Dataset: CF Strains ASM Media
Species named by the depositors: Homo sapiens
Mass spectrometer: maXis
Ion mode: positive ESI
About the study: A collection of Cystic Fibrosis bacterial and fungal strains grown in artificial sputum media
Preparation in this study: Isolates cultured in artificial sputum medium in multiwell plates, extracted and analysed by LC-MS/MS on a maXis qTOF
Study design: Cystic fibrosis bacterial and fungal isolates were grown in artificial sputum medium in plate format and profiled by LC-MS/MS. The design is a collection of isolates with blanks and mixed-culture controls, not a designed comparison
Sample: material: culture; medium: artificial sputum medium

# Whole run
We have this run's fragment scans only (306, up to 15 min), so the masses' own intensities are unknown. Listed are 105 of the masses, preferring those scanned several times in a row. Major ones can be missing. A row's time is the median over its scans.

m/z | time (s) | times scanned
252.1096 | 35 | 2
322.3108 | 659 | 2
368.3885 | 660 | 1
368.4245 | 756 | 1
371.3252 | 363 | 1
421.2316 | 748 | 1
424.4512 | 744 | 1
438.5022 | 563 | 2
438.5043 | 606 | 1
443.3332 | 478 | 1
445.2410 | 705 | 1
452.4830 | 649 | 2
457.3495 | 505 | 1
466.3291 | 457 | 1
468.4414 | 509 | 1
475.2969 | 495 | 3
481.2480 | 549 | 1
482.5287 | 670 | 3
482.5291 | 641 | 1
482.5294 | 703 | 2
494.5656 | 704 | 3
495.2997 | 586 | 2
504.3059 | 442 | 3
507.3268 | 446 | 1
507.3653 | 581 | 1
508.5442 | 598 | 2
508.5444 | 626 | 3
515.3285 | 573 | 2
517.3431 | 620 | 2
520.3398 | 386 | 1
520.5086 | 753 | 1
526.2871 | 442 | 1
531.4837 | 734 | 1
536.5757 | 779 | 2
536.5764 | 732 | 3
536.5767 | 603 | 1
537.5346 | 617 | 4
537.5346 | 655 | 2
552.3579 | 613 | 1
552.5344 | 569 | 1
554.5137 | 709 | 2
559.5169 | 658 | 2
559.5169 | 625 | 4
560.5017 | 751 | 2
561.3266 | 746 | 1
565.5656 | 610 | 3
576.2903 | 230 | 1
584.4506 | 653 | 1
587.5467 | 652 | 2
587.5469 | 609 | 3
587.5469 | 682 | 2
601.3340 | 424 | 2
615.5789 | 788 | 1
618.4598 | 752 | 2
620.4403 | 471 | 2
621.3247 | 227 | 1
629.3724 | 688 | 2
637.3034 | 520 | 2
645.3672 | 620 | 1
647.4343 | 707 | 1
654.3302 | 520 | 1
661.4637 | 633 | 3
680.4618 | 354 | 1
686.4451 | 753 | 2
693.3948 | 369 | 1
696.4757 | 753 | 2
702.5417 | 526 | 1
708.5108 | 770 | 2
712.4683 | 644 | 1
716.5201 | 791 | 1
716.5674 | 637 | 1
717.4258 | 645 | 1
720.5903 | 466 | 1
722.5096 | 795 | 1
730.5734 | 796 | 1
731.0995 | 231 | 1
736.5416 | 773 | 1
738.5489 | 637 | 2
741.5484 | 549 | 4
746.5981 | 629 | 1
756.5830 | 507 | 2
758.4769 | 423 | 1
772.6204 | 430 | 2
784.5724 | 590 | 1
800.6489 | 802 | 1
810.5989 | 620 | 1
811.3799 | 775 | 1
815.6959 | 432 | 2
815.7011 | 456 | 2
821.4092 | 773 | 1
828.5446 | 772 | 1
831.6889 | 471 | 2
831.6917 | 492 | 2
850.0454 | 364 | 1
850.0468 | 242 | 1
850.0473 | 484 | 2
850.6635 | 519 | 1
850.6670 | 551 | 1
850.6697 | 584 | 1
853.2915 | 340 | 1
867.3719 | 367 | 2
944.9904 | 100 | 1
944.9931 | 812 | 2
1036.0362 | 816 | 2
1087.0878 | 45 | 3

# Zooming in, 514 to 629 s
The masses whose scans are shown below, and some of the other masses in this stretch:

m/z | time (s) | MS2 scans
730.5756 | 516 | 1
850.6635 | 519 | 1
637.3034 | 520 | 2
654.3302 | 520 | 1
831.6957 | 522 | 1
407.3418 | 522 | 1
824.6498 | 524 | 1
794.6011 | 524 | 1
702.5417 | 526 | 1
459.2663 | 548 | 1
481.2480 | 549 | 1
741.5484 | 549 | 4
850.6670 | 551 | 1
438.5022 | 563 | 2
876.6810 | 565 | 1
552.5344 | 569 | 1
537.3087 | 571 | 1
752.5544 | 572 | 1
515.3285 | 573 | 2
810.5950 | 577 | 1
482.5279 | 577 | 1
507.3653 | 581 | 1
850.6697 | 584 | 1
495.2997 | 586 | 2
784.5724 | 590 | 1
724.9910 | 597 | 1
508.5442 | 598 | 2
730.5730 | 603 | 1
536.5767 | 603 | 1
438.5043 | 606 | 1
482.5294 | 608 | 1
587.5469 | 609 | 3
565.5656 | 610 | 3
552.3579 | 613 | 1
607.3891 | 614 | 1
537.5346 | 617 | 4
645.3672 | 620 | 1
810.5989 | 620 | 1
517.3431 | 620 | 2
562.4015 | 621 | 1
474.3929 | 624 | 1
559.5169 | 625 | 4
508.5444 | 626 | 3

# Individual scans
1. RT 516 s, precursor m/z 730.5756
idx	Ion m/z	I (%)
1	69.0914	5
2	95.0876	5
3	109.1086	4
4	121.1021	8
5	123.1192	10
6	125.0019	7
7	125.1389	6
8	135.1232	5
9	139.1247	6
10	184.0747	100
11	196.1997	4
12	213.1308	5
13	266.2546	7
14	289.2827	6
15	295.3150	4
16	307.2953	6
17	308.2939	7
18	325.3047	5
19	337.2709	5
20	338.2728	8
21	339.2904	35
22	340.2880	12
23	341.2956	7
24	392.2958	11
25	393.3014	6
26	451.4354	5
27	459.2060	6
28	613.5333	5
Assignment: Best ion formula, uncertain: C41H81NO7P+. Likely class: Glycerophospholipids.
Peak assignments:
121.1021 = C9H13+
308.2939 = C20H38NO+
339.2904 = C21H39O3+
393.3014 = C24H41O4+
613.5333 = C37H74O4P+ loss of C4H7NO3

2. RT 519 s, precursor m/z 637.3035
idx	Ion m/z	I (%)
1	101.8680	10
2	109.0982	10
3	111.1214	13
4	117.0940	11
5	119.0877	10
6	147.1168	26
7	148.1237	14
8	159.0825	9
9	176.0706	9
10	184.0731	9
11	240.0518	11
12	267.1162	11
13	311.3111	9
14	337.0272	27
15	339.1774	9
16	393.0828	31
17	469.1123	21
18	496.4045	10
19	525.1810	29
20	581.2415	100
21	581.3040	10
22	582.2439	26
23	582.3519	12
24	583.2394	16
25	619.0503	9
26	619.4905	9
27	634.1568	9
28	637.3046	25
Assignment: Best ion formula, uncertain: C23H46N6NaO13+.
Structure candidates for C23H46N6O13 [M+Na]+, most likely first:
Neomycin, NCC1OC(OC2C(CO)OC(OC3C(O)C(N)CC(N)C3OC3OC(CN)C(O)C(O)C3N)C2O)C(N)C(O)C1O: 0.24
not listed: 0.76
Peak assignments:
147.1168 = C11H15+
176.0706 = C10H10NO2+
469.1123 = C11H22N6NaO13+ loss of C12H24
525.1810 = C15H30N6NaO13+ loss of C8H16
581.2415 = C19H38N6NaO13+ loss of C4H8
581.3040 = C22H46N4NaO12+ loss of CN2O
637.3046 = C23H46N6NaO13+ (precursor)

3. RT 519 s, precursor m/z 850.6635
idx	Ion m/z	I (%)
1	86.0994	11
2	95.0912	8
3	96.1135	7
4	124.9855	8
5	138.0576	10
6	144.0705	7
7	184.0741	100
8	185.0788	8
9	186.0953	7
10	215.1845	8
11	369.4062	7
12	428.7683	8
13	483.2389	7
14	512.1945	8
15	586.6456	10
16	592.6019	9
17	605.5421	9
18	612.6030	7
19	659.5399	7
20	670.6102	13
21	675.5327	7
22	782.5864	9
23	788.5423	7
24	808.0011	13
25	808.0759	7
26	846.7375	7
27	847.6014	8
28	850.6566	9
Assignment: Best ion formula, uncertain: C48H94NNaO7P+. Another ion of the same compound would help confirm this.
Peak assignments:
124.9855 = C3H2NaO4+
369.4062 = C25H53O+
592.6019 = C39H78NO2+
850.6566 = C48H94NNaO7P+ (precursor)

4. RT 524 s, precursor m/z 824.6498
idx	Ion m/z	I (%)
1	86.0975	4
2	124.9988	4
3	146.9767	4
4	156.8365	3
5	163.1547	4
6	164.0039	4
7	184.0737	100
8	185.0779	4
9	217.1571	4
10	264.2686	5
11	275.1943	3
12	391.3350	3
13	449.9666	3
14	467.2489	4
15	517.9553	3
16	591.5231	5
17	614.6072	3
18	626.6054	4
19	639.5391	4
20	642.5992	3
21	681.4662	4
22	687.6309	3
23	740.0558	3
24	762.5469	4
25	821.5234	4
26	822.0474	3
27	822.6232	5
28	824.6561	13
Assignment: Probably PC O-40:4, C48H90NO7P, as [M+H]+.
Peak assignments:
86.0975 = C5H12N+
184.0737 = C5H15NO4P+
264.2686 = C18H34N+
824.6561 = C48H91NO7P+ (precursor)

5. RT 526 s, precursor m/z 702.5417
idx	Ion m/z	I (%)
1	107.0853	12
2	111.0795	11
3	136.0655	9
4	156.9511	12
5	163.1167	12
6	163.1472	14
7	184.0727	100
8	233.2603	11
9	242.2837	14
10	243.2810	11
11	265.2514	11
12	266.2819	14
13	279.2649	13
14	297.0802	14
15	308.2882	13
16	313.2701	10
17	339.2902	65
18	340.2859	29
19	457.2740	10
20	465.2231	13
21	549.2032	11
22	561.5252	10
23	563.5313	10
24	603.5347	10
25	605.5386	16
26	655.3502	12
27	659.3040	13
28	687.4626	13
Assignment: Best ion formula, uncertain: C39H77NO7P+. Likely class: Glycerophospholipids.
Peak assignments:
107.0853 = C8H11+
111.0795 = C7H11O+
163.1472 = C12H19+
184.0727 = C5H15NO4P+
242.2837 = C16H36N+
265.2514 = C18H33O+
339.2902 = C21H39O3+
340.2859 = C20H38NO3+
561.5252 = C37H69O3+ loss of C2H8NO4P
603.5347 = C39H71O4+

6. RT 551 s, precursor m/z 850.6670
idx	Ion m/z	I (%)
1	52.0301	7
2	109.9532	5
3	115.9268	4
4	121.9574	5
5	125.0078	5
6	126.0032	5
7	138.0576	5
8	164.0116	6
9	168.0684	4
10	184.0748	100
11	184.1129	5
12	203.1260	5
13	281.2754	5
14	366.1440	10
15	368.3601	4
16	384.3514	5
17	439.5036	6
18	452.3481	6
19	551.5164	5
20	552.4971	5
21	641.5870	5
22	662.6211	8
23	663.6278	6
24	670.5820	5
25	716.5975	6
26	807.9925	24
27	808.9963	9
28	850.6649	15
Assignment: Level 3: PC O-42:5 | C50H92NO7P | [M+H]+. Sum composition; the individual chains are not resolved.
Peak assignments:
164.0116 = C4H7NO4P+
184.1129 = C13H14N+
366.1440 = C18H25NO5P+
551.5164 = C39H67O+
552.4971 = C34H66NO4+
641.5870 = C43H77O3+
663.6278 = C43H83O4+ loss of C7H10NO3P
850.6649 = C50H93NO7P+ (precursor)

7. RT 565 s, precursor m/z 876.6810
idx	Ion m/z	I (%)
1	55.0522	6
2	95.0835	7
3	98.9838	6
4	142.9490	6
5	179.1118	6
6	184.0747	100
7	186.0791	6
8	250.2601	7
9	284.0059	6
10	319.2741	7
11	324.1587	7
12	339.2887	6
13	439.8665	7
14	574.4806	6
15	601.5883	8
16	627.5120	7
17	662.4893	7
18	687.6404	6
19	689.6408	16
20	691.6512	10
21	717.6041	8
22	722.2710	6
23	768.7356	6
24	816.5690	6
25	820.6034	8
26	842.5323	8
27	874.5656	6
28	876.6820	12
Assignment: Level 3: PC O-44:6 | C52H94NO7P | [M+H]+. Sum composition; the individual chains are not resolved.
Peak assignments:
98.9838 = H4O4P+
339.2887 = C21H39O3+
574.4806 = C36H64NO4+
627.5120 = C37H72O5P+
662.4893 = C39H69NO5P+
876.6820 = C52H95NO7P+ (precursor)

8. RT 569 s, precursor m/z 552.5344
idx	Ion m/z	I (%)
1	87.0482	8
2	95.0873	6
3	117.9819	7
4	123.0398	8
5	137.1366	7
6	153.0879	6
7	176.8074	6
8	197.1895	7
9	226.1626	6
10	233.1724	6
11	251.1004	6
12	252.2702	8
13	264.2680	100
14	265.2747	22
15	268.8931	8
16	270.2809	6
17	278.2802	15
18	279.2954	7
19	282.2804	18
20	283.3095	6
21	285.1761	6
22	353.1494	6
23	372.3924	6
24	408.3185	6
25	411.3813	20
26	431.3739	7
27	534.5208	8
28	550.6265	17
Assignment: Fragments are those of a ceramide. Mass fits Cer 18:1;O2/17:0, C35H69NO3, as [M+H]+.
Peak assignments:
197.1895 = C13H25O+
252.2702 = C17H34N+
264.2680 = C18H34N+
270.2809 = C17H36NO+
282.2804 = C18H36NO+
411.3813 = C26H51O3+ loss of C9H19N
534.5208 = C35H68NO2+ loss of H2O

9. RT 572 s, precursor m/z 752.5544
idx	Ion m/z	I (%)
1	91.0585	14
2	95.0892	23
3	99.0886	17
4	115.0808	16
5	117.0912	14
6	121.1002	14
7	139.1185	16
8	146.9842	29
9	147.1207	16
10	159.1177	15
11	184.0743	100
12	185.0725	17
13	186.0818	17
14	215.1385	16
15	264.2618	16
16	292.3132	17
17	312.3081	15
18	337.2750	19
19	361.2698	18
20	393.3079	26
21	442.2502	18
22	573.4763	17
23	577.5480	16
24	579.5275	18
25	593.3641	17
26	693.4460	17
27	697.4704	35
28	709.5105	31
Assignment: Low-mass fragments fit 159.1177 C12H15+.

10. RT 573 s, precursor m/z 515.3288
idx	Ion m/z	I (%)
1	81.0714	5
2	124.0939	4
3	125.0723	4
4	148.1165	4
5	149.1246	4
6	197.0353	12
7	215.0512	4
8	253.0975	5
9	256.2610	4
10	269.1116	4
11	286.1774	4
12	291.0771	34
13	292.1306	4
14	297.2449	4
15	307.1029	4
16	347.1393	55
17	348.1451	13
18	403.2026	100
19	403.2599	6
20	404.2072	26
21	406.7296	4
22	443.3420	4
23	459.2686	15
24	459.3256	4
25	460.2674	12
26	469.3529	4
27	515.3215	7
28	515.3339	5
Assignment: Ion C31H48O4P+, likely [M+H]+ of C31H47O4P; structure open.
Structure candidates for C31H47O4P [M+H]+, most likely first:
CC(=O)CP(=O)(Oc1ccc(C(C)(C)C)cc1C(C)(C)C)Oc1ccc(C(C)(C)C)cc1C(C)(C)C (in silico): 0.06
CC(C)(C)c1cc2c(c(C(C)(C)C)c1)OP(=O)(O)Oc1c(cc(C(C)(C)C)cc1C(C)(C)C)CCC2: 0.06
not listed: 0.88
Peak assignments:
197.0353 = C9H10O3P+
253.0975 = C13H18O3P+
291.0771 = C15H16O4P+
347.1393 = C19H24O4P+ loss of C12H24
403.2026 = C23H32O4P+ loss of C8H16
459.2686 = C27H40O4P+ loss of C4H8
515.3339 = C31H48O4P+ (precursor)

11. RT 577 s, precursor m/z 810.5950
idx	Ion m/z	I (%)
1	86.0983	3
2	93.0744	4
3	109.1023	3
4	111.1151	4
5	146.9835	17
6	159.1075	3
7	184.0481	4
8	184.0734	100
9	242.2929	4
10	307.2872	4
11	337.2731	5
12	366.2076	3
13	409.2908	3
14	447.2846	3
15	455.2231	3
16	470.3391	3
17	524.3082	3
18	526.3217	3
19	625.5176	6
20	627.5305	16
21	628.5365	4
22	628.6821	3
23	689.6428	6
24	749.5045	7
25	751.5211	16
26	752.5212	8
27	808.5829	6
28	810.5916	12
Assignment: Ion formula C44H86NNaO8P+; adduct and structure open. Likely class: Glycerophospholipids.
Peak assignments:
146.9835 = C4H4O4P+
689.6428 = C43H86NaO4+ loss of CNO4P
751.5211 = C41H77NaO8P+ loss of C3H9N
752.5212 = C40H76NNaO8P+ loss of C4H10
810.5916 = C44H86NNaO8P+ (precursor)

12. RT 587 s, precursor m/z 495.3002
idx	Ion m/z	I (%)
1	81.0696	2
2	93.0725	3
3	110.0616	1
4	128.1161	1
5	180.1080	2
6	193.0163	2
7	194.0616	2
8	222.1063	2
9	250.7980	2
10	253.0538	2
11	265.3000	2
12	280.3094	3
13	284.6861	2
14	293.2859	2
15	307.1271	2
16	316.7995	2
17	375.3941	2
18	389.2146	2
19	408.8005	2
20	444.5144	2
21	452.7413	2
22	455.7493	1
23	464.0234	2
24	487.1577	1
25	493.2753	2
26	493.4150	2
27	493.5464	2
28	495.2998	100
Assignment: Ion formula C29H45NaO3P+; adduct and structure open. Another ion of the same compound would help confirm this.

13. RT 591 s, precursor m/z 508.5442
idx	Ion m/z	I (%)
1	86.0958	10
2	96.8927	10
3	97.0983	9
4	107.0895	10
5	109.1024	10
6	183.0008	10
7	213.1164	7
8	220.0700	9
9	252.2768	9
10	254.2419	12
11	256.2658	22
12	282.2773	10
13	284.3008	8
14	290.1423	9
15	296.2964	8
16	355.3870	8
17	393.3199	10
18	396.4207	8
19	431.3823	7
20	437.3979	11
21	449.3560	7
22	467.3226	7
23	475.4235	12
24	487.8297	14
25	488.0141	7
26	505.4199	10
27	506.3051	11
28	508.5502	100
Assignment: Best ion formula, uncertain: C34H70NO+. A better scan would help confirm this.

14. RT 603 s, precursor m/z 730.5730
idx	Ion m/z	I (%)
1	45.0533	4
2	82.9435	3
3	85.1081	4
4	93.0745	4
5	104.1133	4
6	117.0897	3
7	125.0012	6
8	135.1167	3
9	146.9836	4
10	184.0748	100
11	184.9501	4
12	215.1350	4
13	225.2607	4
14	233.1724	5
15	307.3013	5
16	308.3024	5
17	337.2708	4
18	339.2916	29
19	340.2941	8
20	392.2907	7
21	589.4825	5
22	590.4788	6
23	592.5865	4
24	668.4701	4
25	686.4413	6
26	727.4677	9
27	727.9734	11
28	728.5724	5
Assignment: Best ion formula, uncertain: C41H81NO7P+.
Peak assignments:
125.0012 = C2H6O4P+
307.3013 = C21H39O+
392.2907 = C20H43NO4P+

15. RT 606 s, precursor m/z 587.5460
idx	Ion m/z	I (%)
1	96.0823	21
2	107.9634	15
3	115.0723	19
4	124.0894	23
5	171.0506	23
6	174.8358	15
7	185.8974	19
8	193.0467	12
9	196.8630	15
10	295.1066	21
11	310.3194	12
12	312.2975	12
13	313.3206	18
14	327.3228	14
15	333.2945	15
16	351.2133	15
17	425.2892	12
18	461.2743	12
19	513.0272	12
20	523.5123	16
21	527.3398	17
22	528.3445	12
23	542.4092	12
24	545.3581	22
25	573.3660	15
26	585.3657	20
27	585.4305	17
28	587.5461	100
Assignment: Best ion formula, uncertain: C36H72N2NaO2+. Another ion of the same compound would help confirm this. Much of the strong signal is not assigned to this ion.

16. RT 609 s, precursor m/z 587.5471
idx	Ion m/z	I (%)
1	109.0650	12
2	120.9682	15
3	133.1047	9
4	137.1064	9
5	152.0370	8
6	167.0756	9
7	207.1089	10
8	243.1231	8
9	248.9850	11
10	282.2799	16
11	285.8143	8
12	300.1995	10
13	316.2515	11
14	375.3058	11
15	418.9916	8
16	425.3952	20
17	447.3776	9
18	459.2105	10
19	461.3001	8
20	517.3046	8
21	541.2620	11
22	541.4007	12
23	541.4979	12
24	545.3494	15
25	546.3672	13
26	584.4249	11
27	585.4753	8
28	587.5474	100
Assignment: Best ion formula, uncertain: C36H72N2NaO2+. Another ion of the same compound would help confirm this.

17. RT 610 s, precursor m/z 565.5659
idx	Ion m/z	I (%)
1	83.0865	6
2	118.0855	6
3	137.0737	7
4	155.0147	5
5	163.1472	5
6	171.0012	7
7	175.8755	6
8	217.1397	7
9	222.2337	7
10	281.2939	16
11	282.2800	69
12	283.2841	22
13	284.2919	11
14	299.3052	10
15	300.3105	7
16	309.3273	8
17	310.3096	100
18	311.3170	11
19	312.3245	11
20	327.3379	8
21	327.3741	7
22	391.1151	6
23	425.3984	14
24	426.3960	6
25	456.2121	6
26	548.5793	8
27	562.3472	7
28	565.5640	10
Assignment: Best ion formula, uncertain: C36H73N2O2+.
Structure candidates for C36H72N2O2 [M+H]+, most likely first:
N-[2-(hexadecanoylamino)ethyl]octadecanamide, CCCCCCCCCCCCCCCCCC(=O)NCCNC(=O)CCCCCCCCCCCCCCC: 0.29
N-[4-(hexadecanoylamino)butyl]hexadecanamide, CCCCCCCCCCCCCCCC(=O)NCCCCNC(=O)CCCCCCCCCCCCCCC: 0.05
not listed: 0.66
Peak assignments:
83.0865 = C6H11+
118.0855 = C5H12NO2+
163.1472 = C12H19+
281.2939 = C18H37N2+
282.2800 = C18H36NO+
299.3052 = C18H39N2O+
309.3273 = C20H41N2+
310.3096 = C20H40NO+
312.3245 = C20H42NO+
327.3379 = C20H43N2O+
327.3741 = C21H47N2+
565.5640 = C36H73N2O2+ (precursor)

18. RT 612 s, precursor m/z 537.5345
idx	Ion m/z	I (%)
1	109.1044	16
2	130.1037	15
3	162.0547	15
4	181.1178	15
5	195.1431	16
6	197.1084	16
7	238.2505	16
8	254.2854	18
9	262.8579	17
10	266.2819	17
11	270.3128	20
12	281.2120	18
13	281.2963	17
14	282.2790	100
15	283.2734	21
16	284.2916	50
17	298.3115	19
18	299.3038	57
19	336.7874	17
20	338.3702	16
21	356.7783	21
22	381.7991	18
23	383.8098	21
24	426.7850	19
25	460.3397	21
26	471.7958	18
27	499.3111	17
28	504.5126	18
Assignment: Best ion formula, uncertain: C34H69N2O2+.

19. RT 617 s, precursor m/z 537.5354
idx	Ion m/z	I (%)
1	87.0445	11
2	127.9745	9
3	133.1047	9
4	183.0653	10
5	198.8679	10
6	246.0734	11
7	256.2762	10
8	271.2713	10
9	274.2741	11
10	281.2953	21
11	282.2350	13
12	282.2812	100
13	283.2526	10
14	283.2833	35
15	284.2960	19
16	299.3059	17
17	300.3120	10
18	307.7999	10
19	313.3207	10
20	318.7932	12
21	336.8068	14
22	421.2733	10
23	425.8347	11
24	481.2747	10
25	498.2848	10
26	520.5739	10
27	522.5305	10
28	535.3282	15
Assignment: Best ion formula, uncertain: C34H69N2O2+.
Structure candidates for C34H68N2O2 [M+H]+, most likely first:
N-[2-(hexadecanoylamino)ethyl]hexadecanamide, CCCCCCCCCCCCCCCC(=O)NCCNC(=O)CCCCCCCCCCCCCCC: 0.29
2-hexyl-N-[2-(2-hexyldecanoylamino)ethyl]decanamide, CCCCCCCCC(CCCCCC)C(=O)NCCNC(=O)C(CCCCCC)CCCCCCCC: 0.05
not listed: 0.66
Peak assignments:
87.0445 = C4H7O2+
274.2741 = C16H36NO2+
281.2953 = C18H37N2+
282.2812 = C18H36NO+
284.2960 = C18H38NO+
299.3059 = C18H39N2O+
313.3207 = C19H41N2O+

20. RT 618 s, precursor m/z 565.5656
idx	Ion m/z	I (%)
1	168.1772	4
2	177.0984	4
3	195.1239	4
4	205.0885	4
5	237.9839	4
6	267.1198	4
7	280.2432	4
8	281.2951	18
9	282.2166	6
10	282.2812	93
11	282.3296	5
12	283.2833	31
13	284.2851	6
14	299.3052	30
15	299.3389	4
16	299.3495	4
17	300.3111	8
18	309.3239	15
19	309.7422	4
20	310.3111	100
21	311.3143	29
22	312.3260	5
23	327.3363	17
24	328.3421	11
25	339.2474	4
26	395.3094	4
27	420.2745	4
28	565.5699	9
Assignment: [M+H]+ of C36H72N2O2; probably N-[2-(hexadecanoylamino)ethyl]octadecanamide, CCCCCCCCCCCCCCCCCC(=O)NCCNC(=O)CCCCCCCCCCCCCCC or a near isomer.
Peak assignments:
281.2951 = C18H37N2+
282.2812 = C18H36NO+
299.3052 = C18H39N2O+
309.3239 = C20H41N2+
310.3111 = C20H40NO+
312.3260 = C20H42NO+
327.3363 = C20H43N2O+
565.5699 = C36H73N2O2+ (precursor)

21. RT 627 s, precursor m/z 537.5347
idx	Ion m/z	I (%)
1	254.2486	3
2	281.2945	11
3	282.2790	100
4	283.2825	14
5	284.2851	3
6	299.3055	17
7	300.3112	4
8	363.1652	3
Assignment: Tentatively N-[2-(hexadecanoylamino)ethyl]hexadecanamide, CCCCCCCCCCCCCCCC(=O)NCCNC(=O)CCCCCCCCCCCCCCC or a related isomer (C34H68N2O2, [M+H]+). Likely class: Fatty Acyls.
Peak assignments:
281.2945 = C18H37N2+
282.2790 = C18H36NO+
299.3055 = C18H39N2O+

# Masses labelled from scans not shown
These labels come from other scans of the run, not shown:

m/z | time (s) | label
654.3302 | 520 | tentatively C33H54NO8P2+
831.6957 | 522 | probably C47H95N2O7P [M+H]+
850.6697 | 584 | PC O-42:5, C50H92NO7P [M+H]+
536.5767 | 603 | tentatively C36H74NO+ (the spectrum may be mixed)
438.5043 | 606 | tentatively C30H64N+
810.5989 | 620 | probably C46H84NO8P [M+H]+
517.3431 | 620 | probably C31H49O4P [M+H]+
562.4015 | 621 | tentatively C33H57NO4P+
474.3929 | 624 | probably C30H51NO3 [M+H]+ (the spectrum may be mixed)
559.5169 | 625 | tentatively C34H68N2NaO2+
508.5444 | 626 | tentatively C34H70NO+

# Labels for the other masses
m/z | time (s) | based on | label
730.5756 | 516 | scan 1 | tentatively C41H81NO7P+
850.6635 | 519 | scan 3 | tentatively C48H94NNaO7P+
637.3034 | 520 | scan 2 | tentatively C23H46N6NaO13+
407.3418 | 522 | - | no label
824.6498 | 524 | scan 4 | likely PC O-40:4, C48H90NO7P [M+H]+
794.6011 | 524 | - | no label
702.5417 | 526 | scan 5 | tentatively C39H77NO7P+
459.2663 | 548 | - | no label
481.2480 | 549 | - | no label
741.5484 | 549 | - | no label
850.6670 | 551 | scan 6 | PC O-42:5, C50H92NO7P [M+H]+
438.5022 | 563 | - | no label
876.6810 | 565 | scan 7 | PC O-44:6, C52H94NO7P [M+H]+
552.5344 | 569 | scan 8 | Cer 18:1;O2/17:0, C35H69NO3 [M+H]+
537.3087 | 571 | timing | probably [M+Na]+ of the molecule that gives 515.3285 (C31H47O4P)
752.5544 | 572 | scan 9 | no label
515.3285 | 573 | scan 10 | probably C31H47O4P [M+H]+
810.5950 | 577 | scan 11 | C44H86NNaO8P+
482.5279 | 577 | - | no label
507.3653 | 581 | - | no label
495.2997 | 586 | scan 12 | probably C29H45NaO3P+
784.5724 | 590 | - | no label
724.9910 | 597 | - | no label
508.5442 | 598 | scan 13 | tentatively C34H70NO+
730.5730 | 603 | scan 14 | tentatively C41H81NO7P+
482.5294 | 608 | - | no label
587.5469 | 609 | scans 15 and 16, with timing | probably [M+Na]+ of the molecule that gives 565.5656 (likely N-[2-(hexadecanoylamino)ethyl]octadecanamide or an isomer), usually a lab contaminant
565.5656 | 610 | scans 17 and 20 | likely N-[2-(hexadecanoylamino)ethyl]octadecanamide or an isomer, C36H72N2O2 [M+H]+, usually a lab contaminant
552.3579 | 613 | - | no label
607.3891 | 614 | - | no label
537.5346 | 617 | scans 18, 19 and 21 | tentatively N-[2-(hexadecanoylamino)ethyl]hexadecanamide or an isomer, C34H68N2O2 [M+H]+, usually a lab contaminant
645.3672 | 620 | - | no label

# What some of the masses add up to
- At 573 s, 2 masses probably come from one molecule, C31H47O4P: 515.3285 [M+H]+ and 537.3087 [M+Na]+.
- At 610 s, 2 masses probably come from one molecule, likely N-[2-(hexadecanoylamino)ethyl]octadecanamide or an isomer (C36H72N2O2), usually a lab contaminant: 565.5656 [M+H]+ and 587.5469 [M+Na]+.